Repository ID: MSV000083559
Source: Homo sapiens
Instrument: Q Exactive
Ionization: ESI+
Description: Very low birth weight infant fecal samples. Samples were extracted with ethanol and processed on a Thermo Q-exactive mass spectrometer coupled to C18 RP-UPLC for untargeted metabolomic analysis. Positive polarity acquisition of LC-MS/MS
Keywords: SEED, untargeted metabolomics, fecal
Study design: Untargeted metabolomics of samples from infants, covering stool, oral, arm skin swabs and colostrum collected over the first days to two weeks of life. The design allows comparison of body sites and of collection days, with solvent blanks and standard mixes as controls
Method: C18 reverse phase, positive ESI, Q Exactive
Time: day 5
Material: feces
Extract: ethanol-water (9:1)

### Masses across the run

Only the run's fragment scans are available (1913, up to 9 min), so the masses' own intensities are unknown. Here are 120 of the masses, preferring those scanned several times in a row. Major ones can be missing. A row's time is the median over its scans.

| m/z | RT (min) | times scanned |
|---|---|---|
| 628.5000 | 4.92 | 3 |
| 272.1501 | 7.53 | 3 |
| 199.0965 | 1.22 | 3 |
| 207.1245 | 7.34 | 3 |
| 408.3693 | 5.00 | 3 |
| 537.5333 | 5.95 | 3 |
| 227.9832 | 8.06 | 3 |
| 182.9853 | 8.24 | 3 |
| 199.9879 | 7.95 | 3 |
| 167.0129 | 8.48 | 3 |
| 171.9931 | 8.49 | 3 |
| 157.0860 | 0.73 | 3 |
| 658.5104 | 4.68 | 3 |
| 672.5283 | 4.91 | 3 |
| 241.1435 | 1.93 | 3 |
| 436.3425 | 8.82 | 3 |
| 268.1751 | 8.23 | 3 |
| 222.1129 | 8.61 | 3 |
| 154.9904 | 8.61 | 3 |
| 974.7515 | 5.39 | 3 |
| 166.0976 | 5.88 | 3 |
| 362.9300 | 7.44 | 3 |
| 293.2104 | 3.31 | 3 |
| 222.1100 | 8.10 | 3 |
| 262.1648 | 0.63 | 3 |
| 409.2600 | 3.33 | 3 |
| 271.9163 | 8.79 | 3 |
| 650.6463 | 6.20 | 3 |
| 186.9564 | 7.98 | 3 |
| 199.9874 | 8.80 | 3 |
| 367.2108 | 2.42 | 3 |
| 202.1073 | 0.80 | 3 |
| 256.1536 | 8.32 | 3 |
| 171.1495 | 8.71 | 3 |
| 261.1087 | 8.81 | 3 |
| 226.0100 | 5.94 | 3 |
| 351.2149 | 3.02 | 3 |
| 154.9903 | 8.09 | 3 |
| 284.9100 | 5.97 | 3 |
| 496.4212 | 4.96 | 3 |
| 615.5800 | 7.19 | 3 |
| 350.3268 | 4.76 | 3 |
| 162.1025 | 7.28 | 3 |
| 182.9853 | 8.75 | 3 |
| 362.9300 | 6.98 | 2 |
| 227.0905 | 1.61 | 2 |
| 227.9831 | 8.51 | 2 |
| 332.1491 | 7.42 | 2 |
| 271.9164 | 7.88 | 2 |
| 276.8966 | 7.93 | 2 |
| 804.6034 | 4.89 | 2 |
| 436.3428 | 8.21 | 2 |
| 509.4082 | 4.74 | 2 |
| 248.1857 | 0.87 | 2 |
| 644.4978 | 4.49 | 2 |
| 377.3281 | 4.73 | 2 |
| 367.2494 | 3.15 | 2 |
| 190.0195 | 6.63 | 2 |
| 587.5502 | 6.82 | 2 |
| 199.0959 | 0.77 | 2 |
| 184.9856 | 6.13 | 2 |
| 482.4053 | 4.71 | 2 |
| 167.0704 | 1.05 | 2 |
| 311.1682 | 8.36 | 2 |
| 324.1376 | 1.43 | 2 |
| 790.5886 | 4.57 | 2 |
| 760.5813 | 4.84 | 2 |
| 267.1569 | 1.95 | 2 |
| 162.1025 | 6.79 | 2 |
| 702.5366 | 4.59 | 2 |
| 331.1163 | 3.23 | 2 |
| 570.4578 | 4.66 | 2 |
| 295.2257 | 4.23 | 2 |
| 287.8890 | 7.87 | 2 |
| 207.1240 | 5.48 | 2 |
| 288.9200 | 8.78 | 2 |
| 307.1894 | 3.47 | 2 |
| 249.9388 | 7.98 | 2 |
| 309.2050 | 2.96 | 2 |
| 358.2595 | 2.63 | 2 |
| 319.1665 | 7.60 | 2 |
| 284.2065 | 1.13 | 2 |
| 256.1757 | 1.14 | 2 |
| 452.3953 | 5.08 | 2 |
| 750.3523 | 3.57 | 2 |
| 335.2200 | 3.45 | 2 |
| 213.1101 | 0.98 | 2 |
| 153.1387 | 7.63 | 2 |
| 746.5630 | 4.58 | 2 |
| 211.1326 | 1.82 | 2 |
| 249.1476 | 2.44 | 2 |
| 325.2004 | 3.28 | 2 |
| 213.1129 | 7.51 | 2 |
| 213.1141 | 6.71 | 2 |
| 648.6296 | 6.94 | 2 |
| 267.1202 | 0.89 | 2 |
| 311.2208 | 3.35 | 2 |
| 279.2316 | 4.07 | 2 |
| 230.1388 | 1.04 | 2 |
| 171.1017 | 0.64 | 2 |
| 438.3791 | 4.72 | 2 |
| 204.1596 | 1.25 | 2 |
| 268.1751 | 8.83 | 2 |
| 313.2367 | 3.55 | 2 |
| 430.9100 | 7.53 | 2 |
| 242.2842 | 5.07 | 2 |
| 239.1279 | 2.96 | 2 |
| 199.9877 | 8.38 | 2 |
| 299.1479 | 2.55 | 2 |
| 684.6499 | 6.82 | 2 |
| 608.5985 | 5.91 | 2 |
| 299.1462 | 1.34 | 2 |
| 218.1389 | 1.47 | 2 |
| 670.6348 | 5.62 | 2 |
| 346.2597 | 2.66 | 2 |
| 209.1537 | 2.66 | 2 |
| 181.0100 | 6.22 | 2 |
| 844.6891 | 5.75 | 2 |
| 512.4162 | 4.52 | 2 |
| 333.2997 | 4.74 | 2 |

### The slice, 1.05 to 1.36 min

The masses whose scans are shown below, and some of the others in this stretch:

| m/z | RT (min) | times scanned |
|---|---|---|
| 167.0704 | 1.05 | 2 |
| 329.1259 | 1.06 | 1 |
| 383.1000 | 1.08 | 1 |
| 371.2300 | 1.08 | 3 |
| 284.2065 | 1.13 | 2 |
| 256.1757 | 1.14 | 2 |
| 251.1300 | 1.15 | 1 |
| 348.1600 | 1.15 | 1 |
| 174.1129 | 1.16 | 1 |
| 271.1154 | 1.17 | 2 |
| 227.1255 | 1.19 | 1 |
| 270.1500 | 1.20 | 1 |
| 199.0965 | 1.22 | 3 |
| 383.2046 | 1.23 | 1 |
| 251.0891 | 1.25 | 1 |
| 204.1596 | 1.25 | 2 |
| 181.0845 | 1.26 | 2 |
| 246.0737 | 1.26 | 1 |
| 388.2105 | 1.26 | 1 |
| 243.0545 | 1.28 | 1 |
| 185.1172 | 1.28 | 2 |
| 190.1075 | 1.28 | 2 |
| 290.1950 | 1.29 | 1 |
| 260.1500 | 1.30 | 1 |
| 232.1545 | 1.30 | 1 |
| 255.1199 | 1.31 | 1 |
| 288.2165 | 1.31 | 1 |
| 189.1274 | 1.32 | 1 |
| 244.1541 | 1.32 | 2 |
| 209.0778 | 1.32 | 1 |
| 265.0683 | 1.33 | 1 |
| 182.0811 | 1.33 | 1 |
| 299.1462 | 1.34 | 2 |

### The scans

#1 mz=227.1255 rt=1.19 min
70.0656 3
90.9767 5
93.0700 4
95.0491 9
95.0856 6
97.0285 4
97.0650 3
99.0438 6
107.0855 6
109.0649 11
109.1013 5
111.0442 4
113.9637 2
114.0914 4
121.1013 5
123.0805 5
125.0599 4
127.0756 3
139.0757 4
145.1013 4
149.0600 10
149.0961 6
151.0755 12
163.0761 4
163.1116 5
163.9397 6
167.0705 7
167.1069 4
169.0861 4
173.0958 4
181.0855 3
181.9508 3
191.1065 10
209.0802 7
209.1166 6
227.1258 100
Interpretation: Fragments with one fitting formula: 70.0656 C4H8N+. Possible markers: 70.0656 (proline immonium). No formula scored well. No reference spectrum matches.

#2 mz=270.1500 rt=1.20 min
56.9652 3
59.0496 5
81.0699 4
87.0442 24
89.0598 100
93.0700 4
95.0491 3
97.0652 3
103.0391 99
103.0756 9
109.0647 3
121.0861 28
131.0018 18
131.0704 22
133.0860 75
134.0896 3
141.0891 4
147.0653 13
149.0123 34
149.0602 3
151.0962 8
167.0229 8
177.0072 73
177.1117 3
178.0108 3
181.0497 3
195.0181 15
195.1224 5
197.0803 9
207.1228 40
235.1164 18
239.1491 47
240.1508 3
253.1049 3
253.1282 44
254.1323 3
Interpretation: Ion formula probably C17H20NO2+. The call may need more than this one scan. Much of the strong signal is not assigned to this ion.

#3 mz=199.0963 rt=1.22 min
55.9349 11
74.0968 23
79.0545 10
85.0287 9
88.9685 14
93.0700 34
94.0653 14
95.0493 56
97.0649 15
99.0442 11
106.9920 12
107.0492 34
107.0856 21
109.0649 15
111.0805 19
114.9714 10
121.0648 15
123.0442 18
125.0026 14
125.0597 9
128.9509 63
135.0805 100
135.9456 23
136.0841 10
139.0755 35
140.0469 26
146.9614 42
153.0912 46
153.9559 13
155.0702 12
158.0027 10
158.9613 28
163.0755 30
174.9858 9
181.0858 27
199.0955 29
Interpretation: Likely formula C10H14O4 ([M+H]+, ion C10H15O4+). A better scan would help confirm this. Confidence 0.89.
Assigned peaks: m/z 79.0545 C6H7+ (C4H8O4 lost) | m/z 85.0287 C4H5O2+ (C6H10O2 lost) | m/z 93.0700 C7H9+ (C3H6O4 lost) | m/z 95.0493 C6H7O+ (C4H8O3 lost) | m/z 97.0649 C6H9O+ (C4H6O3 lost) | m/z 99.0442 C5H7O2+ (C5H8O2 lost) | m/z 107.0492 C7H7O+ (C3H8O3 lost) | m/z 107.0856 C8H11+ (C2H4O4 lost) | m/z 109.0649 C7H9O+ (C3H6O3 lost) | m/z 111.0805 C7H11O+ (C3H4O3 lost) | m/z 121.0648 C8H9O+ (C2H6O3 lost) | m/z 123.0442 C7H7O2+ (C3H8O2 lost) | m/z 125.0597 C7H9O2+ (C3H6O2 lost) | m/z 135.0805 C9H11O+ (CH2O2 + H2O lost) | m/z 139.0755 C8H11O2+ (C2H4O2 lost) | m/z 140.0469 C7H8O3+• | m/z 153.0912 C9H13O2+ (CH2O2 lost) | m/z 155.0702 C8H11O3+ (C2H4O lost) | m/z 163.0755 C10H11O2+ (2 H2O lost) | m/z 181.0858 C10H13O3+ (H2O lost) | m/z 199.0955 C10H15O4+ precursor
Candidates for C10H14O4 [M+H]+, with the chance of each: 1-(2-methyl-5-oxooxolan-2-yl)pentane-1,4-dione, CC(=O)CCC(=O)C1(C)CCC(=O)O1 (32%) | 2-(3-carboxy-2-hydroxypropyl)-3-methyl-2-cyclopentenone, CC1=C(CC(O)CC(=O)O)C(=O)CC1 (5%) | Stagonolide d, CC1OC(=O)CCC(O)C=CC2OC12 (4%) | none of these (59%)

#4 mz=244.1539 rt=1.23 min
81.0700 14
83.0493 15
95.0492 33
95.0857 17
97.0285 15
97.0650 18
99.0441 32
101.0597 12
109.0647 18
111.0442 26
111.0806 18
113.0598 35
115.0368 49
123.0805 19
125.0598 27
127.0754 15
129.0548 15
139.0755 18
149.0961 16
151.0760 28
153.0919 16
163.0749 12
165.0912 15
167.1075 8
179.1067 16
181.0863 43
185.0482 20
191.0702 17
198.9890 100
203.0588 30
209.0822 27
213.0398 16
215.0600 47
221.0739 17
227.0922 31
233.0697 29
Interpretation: Ion formula probably C12H22NO4+. Confidence 0.63.
Assigned peaks: m/z 81.0700 C6H9+ (C6H13NO4 lost) | m/z 83.0493 C5H7O+ (C7H15NO3 lost) | m/z 95.0492 C6H7O+ (C6H15NO3 lost) | m/z 95.0857 C7H11+ (C5H11NO4 lost) | m/z 97.0285 C5H5O2+ (C7H17NO2 lost) | m/z 97.0650 C6H9O+ (C6H13NO3 lost) | m/z 99.0441 C5H7O2+ (C7H15NO2 lost) | m/z 101.0597 C5H9O2+ (C7H13NO2 lost) | m/z 109.0647 C7H9O+ (C5H13NO3 lost) | m/z 111.0442 C6H7O2+ (C6H15NO2 lost) | m/z 111.0806 C7H11O+ (C5H11NO3 lost) | m/z 113.0598 C6H9O2+ (C6H13NO2 lost) | m/z 123.0805 C8H11O+ (C4H11NO3 lost) | m/z 125.0598 C7H9O2+ (C5H13NO2 lost) | m/z 127.0754 C7H11O2+ (C5H11NO2 lost) | m/z 129.0548 C6H9O3+ (C6H13NO lost) | m/z 139.0755 C8H11O2+ (C4H11NO2 lost) | m/z 149.0961 C10H13O+ | m/z 151.0760 C9H11O2+ | m/z 153.0919 C9H13O2+ (C3H9NO2 lost) | m/z 163.0749 C10H11O2+ | m/z 165.0912 C10H13O2+ | m/z 167.1075 C10H15O2+ (C2H7NO2 lost) | m/z 179.1067 C11H15O2+ | m/z 181.0863 C10H13O3+

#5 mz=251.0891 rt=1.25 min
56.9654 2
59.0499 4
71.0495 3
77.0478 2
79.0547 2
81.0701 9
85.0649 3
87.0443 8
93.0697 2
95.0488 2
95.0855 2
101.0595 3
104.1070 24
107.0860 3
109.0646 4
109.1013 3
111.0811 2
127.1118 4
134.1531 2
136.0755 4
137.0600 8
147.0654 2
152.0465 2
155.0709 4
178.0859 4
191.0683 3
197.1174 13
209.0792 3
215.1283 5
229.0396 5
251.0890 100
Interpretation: Likely formula C11H16O5 ([M+Na]+, ion C11H16NaO5+). A better scan would help confirm this. Confidence 0.73.
Assigned peaks: m/z 59.0499 C3H7O+ (C8H9NaO4 lost) | m/z 71.0495 C4H7O+ (C7H9NaO4 lost) | m/z 79.0547 C6H7+ (C5H9NaO5 lost) | m/z 81.0701 C6H9+ (C5H7NaO5 lost) | m/z 85.0649 C5H9O+ (C6H7NaO4 lost) | m/z 87.0443 C4H7O2+ (C7H9NaO3 lost) | m/z 93.0697 C7H9+ (C4H7NaO5 lost) | m/z 95.0488 C6H7O+ (C5H9NaO4 lost) | m/z 95.0855 C7H11+ (C4H5NaO5 lost) | m/z 101.0595 C5H9O2+ (C6H7NaO3 lost) | m/z 107.0860 C8H11+ (C3H5NaO5 lost) | m/z 109.0646 C7H9O+ (C4H7NaO4 lost) | m/z 109.1013 C8H13+ (C3H3NaO5 lost) | m/z 111.0811 C7H11O+ (C4H5NaO4 lost) | m/z 127.1118 C8H15O+ (C3HNaO4 lost) | m/z 137.0600 C8H9O2+ (C3H7NaO3 lost) | m/z 147.0654 C6H11O4+ (C5H5NaO lost) | m/z 155.0709 C8H11O3+ (C3H5NaO2 lost) | m/z 191.0683 C9H12NaO3+ (C2H4O2 lost) | m/z 209.0792 C9H14NaO4+ (C2H2O lost) | m/z 251.0890 C11H16NaO5+ precursor

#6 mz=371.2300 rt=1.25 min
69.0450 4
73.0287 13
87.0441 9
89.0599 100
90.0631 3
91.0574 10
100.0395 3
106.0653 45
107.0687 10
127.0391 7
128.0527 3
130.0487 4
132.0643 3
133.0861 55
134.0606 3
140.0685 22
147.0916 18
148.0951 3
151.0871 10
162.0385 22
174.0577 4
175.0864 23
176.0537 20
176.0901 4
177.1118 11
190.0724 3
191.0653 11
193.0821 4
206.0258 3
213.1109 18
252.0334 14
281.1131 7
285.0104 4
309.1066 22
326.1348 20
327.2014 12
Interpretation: Ion formula C16H35O9+; adduct and structure open. A better scan would help confirm this.

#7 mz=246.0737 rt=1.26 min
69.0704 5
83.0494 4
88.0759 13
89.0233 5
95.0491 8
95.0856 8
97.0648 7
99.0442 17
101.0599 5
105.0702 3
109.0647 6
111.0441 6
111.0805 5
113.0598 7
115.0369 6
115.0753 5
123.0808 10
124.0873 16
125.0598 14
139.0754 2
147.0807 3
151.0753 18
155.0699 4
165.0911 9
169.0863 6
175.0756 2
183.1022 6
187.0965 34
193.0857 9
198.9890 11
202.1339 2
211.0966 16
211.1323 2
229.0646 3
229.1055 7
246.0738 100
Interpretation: Ion formula probably C11H13NNaO4+. A better scan would help confirm this. Confidence 0.84.
Assigned peaks: m/z 69.0704 C5H9+ (C6H4NNaO4 lost) | m/z 83.0494 C5H7O+ (C6H6NNaO3 lost) | m/z 88.0759 C4H10NO+ (C7H3NaO3 lost) | m/z 89.0233 C3H5O3+ (C8H8NNaO lost) | m/z 95.0491 C6H7O+ (C5H6NNaO3 lost) | m/z 95.0856 C7H11+ (C4H2NNaO4 lost) | m/z 97.0648 C6H9O+ (C5H4NNaO3 lost) | m/z 99.0442 C5H7O2+ (C6H6NNaO2 lost) | m/z 101.0599 C5H9O2+ (C6H4NNaO2 lost) | m/z 105.0702 C8H9+ (C3H4NNaO4 lost) | m/z 109.0647 C7H9O+ (C4H4NNaO3 lost) | m/z 111.0441 C6H7O2+ (C5H6NNaO2 lost) | m/z 111.0805 C7H11O+ (C4H2NNaO3 lost) | m/z 113.0598 C6H9O2+ (C5H4NNaO2 lost) | m/z 115.0369 C3H8NaO3+ (C8H5NO lost) | m/z 115.0753 C6H11O2+ (C5H2NNaO2 lost) | m/z 123.0808 C8H11O+ (C3H2NNaO3 lost) | m/z 125.0598 C7H9O2+ (C4H4NNaO2 lost) | m/z 139.0754 C8H11O2+ (C3H2NNaO2 lost) | m/z 147.0807 C10H11O+ (CH2NNaO3 lost) | m/z 151.0753 C9H11O2+ (C2H2NNaO2 lost) | m/z 155.0699 C8H11O3+ (C3H2NNaO lost) | m/z 165.0911 C10H13O2+ (CNNaO2 lost) | m/z 169.0863 C9H13O3+ (C2NNaO lost) | m/z 175.0756 C11H11O2+ (H2NNaO2 lost) | m/z 193.0857 C11H13O3+ (NNaO lost) | m/z 246.0738 C11H13NNaO4+ precursor

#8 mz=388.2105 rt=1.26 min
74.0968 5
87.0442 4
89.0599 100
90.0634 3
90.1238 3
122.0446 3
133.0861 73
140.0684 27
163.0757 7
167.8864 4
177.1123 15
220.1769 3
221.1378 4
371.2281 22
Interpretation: Ion formula probably C22H30NO5+. Confidence 0.64.
Assigned peaks: m/z 74.0968 C4H12N+ | m/z 163.0757 C10H11O2+

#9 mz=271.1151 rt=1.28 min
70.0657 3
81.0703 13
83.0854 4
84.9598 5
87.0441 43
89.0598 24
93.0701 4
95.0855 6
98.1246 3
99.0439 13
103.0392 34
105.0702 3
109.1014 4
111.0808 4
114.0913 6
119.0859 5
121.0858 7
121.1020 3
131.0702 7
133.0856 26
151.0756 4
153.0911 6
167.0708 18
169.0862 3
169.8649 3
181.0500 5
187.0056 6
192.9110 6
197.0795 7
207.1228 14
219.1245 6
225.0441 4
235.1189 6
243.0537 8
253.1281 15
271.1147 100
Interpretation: Ion formula probably C11H20NaO6+. Another ion of the same compound would help confirm this. Confidence 0.85.
Assigned peaks: m/z 81.0703 C6H9+ (C5H11NaO6 lost) | m/z 83.0854 C6H11+ (C5H9NaO6 lost) | m/z 87.0441 C4H7O2+ (C7H13NaO4 lost) | m/z 89.0598 C4H9O2+ (C7H11NaO4 lost) | m/z 93.0701 C7H9+ | m/z 95.0855 C7H11+ (C4H9NaO6 lost) | m/z 99.0439 C5H7O2+ (C6H13NaO4 lost) | m/z 103.0392 C4H7O3+ (C7H13NaO3 lost) | m/z 105.0702 C8H9+ | m/z 109.1014 C8H13+ (C3H7NaO6 lost) | m/z 111.0808 C7H11O+ (C4H9NaO5 lost) | m/z 119.0859 C9H11+ | m/z 121.0858 C5H13O3+ (C6H7NaO3 lost) | m/z 121.1020 C9H13+ | m/z 131.0702 C6H11O3+ (C5H9NaO3 lost) | m/z 133.0856 C6H13O3+ (C5H7NaO3 lost) | m/z 151.0756 C9H11O2+ | m/z 153.0911 C9H13O2+ | m/z 167.0708 C9H11O3+ | m/z 169.0862 C9H13O3+ | m/z 197.0795 C8H14NaO4+ (C3H6O2 lost) | m/z 207.1228 C9H19O5+ (C2HNaO lost) | m/z 235.1189 C10H19O6+ (CHNa lost) | m/z 271.1147 C11H20NaO6+ precursor

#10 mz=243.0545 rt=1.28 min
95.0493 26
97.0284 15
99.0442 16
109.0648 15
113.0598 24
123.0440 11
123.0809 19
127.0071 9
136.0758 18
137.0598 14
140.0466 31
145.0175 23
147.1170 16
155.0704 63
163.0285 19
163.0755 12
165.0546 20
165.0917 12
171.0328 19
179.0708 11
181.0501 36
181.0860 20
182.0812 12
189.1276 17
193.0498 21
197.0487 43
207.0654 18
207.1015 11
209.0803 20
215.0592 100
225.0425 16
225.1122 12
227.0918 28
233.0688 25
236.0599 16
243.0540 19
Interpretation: Precursor loses CO to 215.0592, CH2O2 to 197.0487. Ranked ion formulas (unconfirmed): C8H11N4O3S+, score 0.65. The first would be C8H10N4O3S as [M+H]+. If C8H11N4O3S+: peaks explained: 215.0592 C7H11N4O2S+, 197.0487 C7H9N4OS+, 171.0328 C5H7N4OS+, 113.0598 C6H9O2+, 99.0442 C5H7O2+, 97.0284 C5H5O2+, 95.0493 C6H7O+. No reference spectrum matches.

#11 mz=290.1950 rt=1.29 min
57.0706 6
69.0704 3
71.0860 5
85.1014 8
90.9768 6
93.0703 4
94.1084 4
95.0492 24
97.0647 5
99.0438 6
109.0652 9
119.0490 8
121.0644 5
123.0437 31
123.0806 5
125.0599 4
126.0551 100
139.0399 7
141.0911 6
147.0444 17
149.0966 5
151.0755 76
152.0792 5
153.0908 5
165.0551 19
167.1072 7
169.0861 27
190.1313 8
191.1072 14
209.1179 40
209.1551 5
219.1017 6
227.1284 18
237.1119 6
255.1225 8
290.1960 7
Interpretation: Ion formula probably C14H28NO5+. A better scan would help confirm this. Confidence 0.66.
Assigned peaks: m/z 57.0706 C4H9+ | m/z 71.0860 C5H11+ | m/z 85.1014 C6H13+ | m/z 93.0703 C7H9+ | m/z 95.0492 C6H7O+ | m/z 97.0647 C6H9O+ (C8H19NO4 lost) | m/z 99.0438 C5H7O2+ (C9H21NO3 lost) | m/z 109.0652 C7H9O+ | m/z 119.0490 C8H7O+ | m/z 121.0644 C8H9O+ | m/z 123.0437 C7H7O2+ | m/z 123.0806 C8H11O+ | m/z 125.0599 C7H9O2+ | m/z 126.0551 C6H8NO2+ | m/z 139.0399 C7H7O3+ | m/z 141.0911 C8H13O2+ (C6H15NO3 lost) | m/z 147.0444 C9H7O2+ | m/z 149.0966 C10H13O+ | m/z 151.0755 C9H11O2+ | m/z 153.0908 C9H13O2+ | m/z 191.1072 C12H15O2+ | m/z 209.1179 C12H17O3+ | m/z 227.1284 C12H19O4+ | m/z 290.1960 C14H28NO5+ precursor

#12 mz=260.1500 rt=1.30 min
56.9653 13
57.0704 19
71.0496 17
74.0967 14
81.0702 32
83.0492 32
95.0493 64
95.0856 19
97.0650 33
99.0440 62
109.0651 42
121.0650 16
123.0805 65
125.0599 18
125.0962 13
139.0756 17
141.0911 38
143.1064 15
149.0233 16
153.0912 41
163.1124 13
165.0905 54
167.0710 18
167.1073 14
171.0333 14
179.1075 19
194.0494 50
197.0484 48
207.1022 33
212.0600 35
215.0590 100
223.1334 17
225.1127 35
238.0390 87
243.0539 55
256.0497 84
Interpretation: Ion formula probably C12H22NO5+. A better scan would help confirm this. Confidence 0.81.
Assigned peaks: m/z 57.0704 C4H9+ | m/z 71.0496 C4H7O+ (C8H15NO4 lost) | m/z 74.0967 C4H12N+ (C8H10O5 lost) | m/z 81.0702 C6H9+ (C6H13NO5 lost) | m/z 83.0492 C5H7O+ (C7H15NO4 lost) | m/z 95.0493 C6H7O+ (C6H15NO4 lost) | m/z 95.0856 C7H11+ (C5H11NO5 lost) | m/z 97.0650 C6H9O+ (C6H13NO4 lost) | m/z 99.0440 C5H7O2+ (C7H15NO3 lost) | m/z 109.0651 C7H9O+ (C5H13NO4 lost) | m/z 121.0650 C8H9O+ | m/z 123.0805 C8H11O+ (C4H11NO4 lost) | m/z 125.0599 C7H9O2+ (C5H13NO3 lost) | m/z 125.0962 C8H13O+ (C4H9NO4 lost) | m/z 139.0756 C8H11O2+ (C4H11NO3 lost) | m/z 141.0911 C8H13O2+ (C4H9NO3 lost) | m/z 143.1064 C8H15O2+ (C4H7NO3 lost) | m/z 153.0912 C9H13O2+ (C3H9NO3 lost) | m/z 163.1124 C11H15O+ | m/z 165.0905 C10H13O2+ | m/z 167.0710 C9H11O3+ | m/z 167.1073 C10H15O2+ (C2H7NO3 lost) | m/z 179.1075 C11H15O2+ | m/z 207.1022 C12H15O3+ (2 H2O + NH3 lost) | m/z 225.1127 C12H17O4+ (H2O + NH3 lost)

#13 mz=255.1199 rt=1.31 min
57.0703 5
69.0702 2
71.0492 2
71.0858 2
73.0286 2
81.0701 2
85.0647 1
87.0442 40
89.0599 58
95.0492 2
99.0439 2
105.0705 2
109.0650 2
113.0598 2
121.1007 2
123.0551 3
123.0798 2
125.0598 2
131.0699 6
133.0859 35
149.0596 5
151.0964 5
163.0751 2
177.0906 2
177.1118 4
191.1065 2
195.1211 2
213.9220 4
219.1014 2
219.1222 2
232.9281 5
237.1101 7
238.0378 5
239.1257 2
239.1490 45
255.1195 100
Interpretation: Likely formula C11H20O5 ([M+Na]+, ion C11H20NaO5+). A better scan would help confirm this. Confidence 0.75.
Assigned peaks: m/z 57.0703 C4H9+ (C7H11NaO5 lost) | m/z 69.0702 C5H9+ (C6H11NaO5 lost) | m/z 87.0442 C4H7O2+ (C7H13NaO3 lost) | m/z 89.0599 C4H9O2+ (C7H11NaO3 lost) | m/z 131.0699 C6H11O3+ (C5H9NaO2 lost) | m/z 133.0859 C6H13O3+ (C5H7NaO2 lost) | m/z 149.0596 C9H9O2+ | m/z 151.0964 C6H15O4+ (C5H5NaO lost) | m/z 177.1118 C8H17O4+ (C3H3NaO lost) | m/z 219.1222 C10H19O5+ (CHNa lost) | m/z 237.1101 C11H18NaO4+ (H2O lost) | m/z 255.1195 C11H20NaO5+ precursor

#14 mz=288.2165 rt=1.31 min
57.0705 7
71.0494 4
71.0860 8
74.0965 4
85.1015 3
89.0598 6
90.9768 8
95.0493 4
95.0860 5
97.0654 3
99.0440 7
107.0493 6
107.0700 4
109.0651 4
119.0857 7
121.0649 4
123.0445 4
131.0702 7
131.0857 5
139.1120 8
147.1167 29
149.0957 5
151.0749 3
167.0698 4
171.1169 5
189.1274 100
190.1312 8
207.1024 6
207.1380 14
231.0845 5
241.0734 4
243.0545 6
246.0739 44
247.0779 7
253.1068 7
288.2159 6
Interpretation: Ion formula probably C15H30NO4+. A better scan would help confirm this. Confidence 0.70.
Assigned peaks: m/z 57.0705 C4H9+ | m/z 71.0494 C4H7O+ | m/z 71.0860 C5H11+ | m/z 74.0965 C4H12N+ | m/z 95.0493 C6H7O+ | m/z 95.0860 C7H11+ (C8H19NO4 lost) | m/z 99.0440 C5H7O2+ (C10H23NO2 lost) | m/z 107.0493 C7H7O+ | m/z 119.0857 C9H11+ | m/z 121.0649 C8H9O+ | m/z 131.0702 C6H11O3+ (C9H19NO lost) | m/z 131.0857 C10H11+ | m/z 139.1120 C9H15O+ (C6H15NO3 lost) | m/z 147.1167 C11H15+ | m/z 149.0957 C10H13O+ | m/z 171.1169 C13H15+ | m/z 189.1274 C13H17O+ | m/z 207.1380 C13H19O2+ | m/z 288.2159 C15H30NO4+ precursor

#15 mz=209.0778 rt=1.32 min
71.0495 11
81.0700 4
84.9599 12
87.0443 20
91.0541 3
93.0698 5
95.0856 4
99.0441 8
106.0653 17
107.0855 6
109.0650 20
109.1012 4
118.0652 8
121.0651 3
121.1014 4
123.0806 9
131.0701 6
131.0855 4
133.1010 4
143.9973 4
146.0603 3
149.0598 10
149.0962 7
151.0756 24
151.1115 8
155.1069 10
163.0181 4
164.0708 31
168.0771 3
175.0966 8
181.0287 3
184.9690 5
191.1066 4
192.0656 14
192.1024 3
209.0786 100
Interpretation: Ion formula probably C9H14NaO4+. Another ion of the same compound would help confirm this.

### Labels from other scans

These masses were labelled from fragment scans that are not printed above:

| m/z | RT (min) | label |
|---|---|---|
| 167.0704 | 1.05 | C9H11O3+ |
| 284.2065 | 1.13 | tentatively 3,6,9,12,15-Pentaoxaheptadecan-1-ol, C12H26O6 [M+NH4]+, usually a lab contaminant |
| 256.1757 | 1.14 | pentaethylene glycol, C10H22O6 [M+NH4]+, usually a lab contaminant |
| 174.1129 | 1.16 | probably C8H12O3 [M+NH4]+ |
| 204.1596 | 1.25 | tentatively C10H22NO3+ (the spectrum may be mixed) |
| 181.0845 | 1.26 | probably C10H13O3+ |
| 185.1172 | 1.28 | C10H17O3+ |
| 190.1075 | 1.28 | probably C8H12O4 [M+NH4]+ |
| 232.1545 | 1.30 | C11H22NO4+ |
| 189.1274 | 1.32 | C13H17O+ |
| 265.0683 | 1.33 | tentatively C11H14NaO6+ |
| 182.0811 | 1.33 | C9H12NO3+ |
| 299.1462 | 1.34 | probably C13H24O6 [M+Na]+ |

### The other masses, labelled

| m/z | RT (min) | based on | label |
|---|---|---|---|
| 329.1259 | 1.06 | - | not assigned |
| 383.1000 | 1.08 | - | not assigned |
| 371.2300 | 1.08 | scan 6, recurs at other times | probably C16H35O9+ (perhaps background, or a peak's tail) |
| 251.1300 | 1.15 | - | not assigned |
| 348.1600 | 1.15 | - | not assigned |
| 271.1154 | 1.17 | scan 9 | tentatively C11H20NaO6+ |
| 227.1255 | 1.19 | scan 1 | not assigned |
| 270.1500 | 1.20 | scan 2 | tentatively C17H20NO2+ (the spectrum may be mixed) |
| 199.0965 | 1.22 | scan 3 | probably C10H14O4 [M+H]+ |
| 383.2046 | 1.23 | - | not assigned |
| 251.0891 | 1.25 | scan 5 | probably C11H16O5 [M+Na]+ |
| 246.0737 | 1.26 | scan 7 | tentatively C11H13NNaO4+ |
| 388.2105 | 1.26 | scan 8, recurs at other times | tentatively C22H30NO5+ (perhaps background, or a peak's tail) |
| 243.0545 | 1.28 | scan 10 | not assigned |
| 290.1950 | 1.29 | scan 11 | tentatively C14H28NO5+ |
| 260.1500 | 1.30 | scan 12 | tentatively C12H22NO5+ |
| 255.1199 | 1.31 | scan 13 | probably C11H20O5 [M+Na]+ |
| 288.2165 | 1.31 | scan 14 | tentatively C15H30NO4+ |
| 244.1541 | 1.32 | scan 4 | tentatively C12H22NO4+ |
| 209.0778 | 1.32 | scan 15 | tentatively C9H14NaO4+ |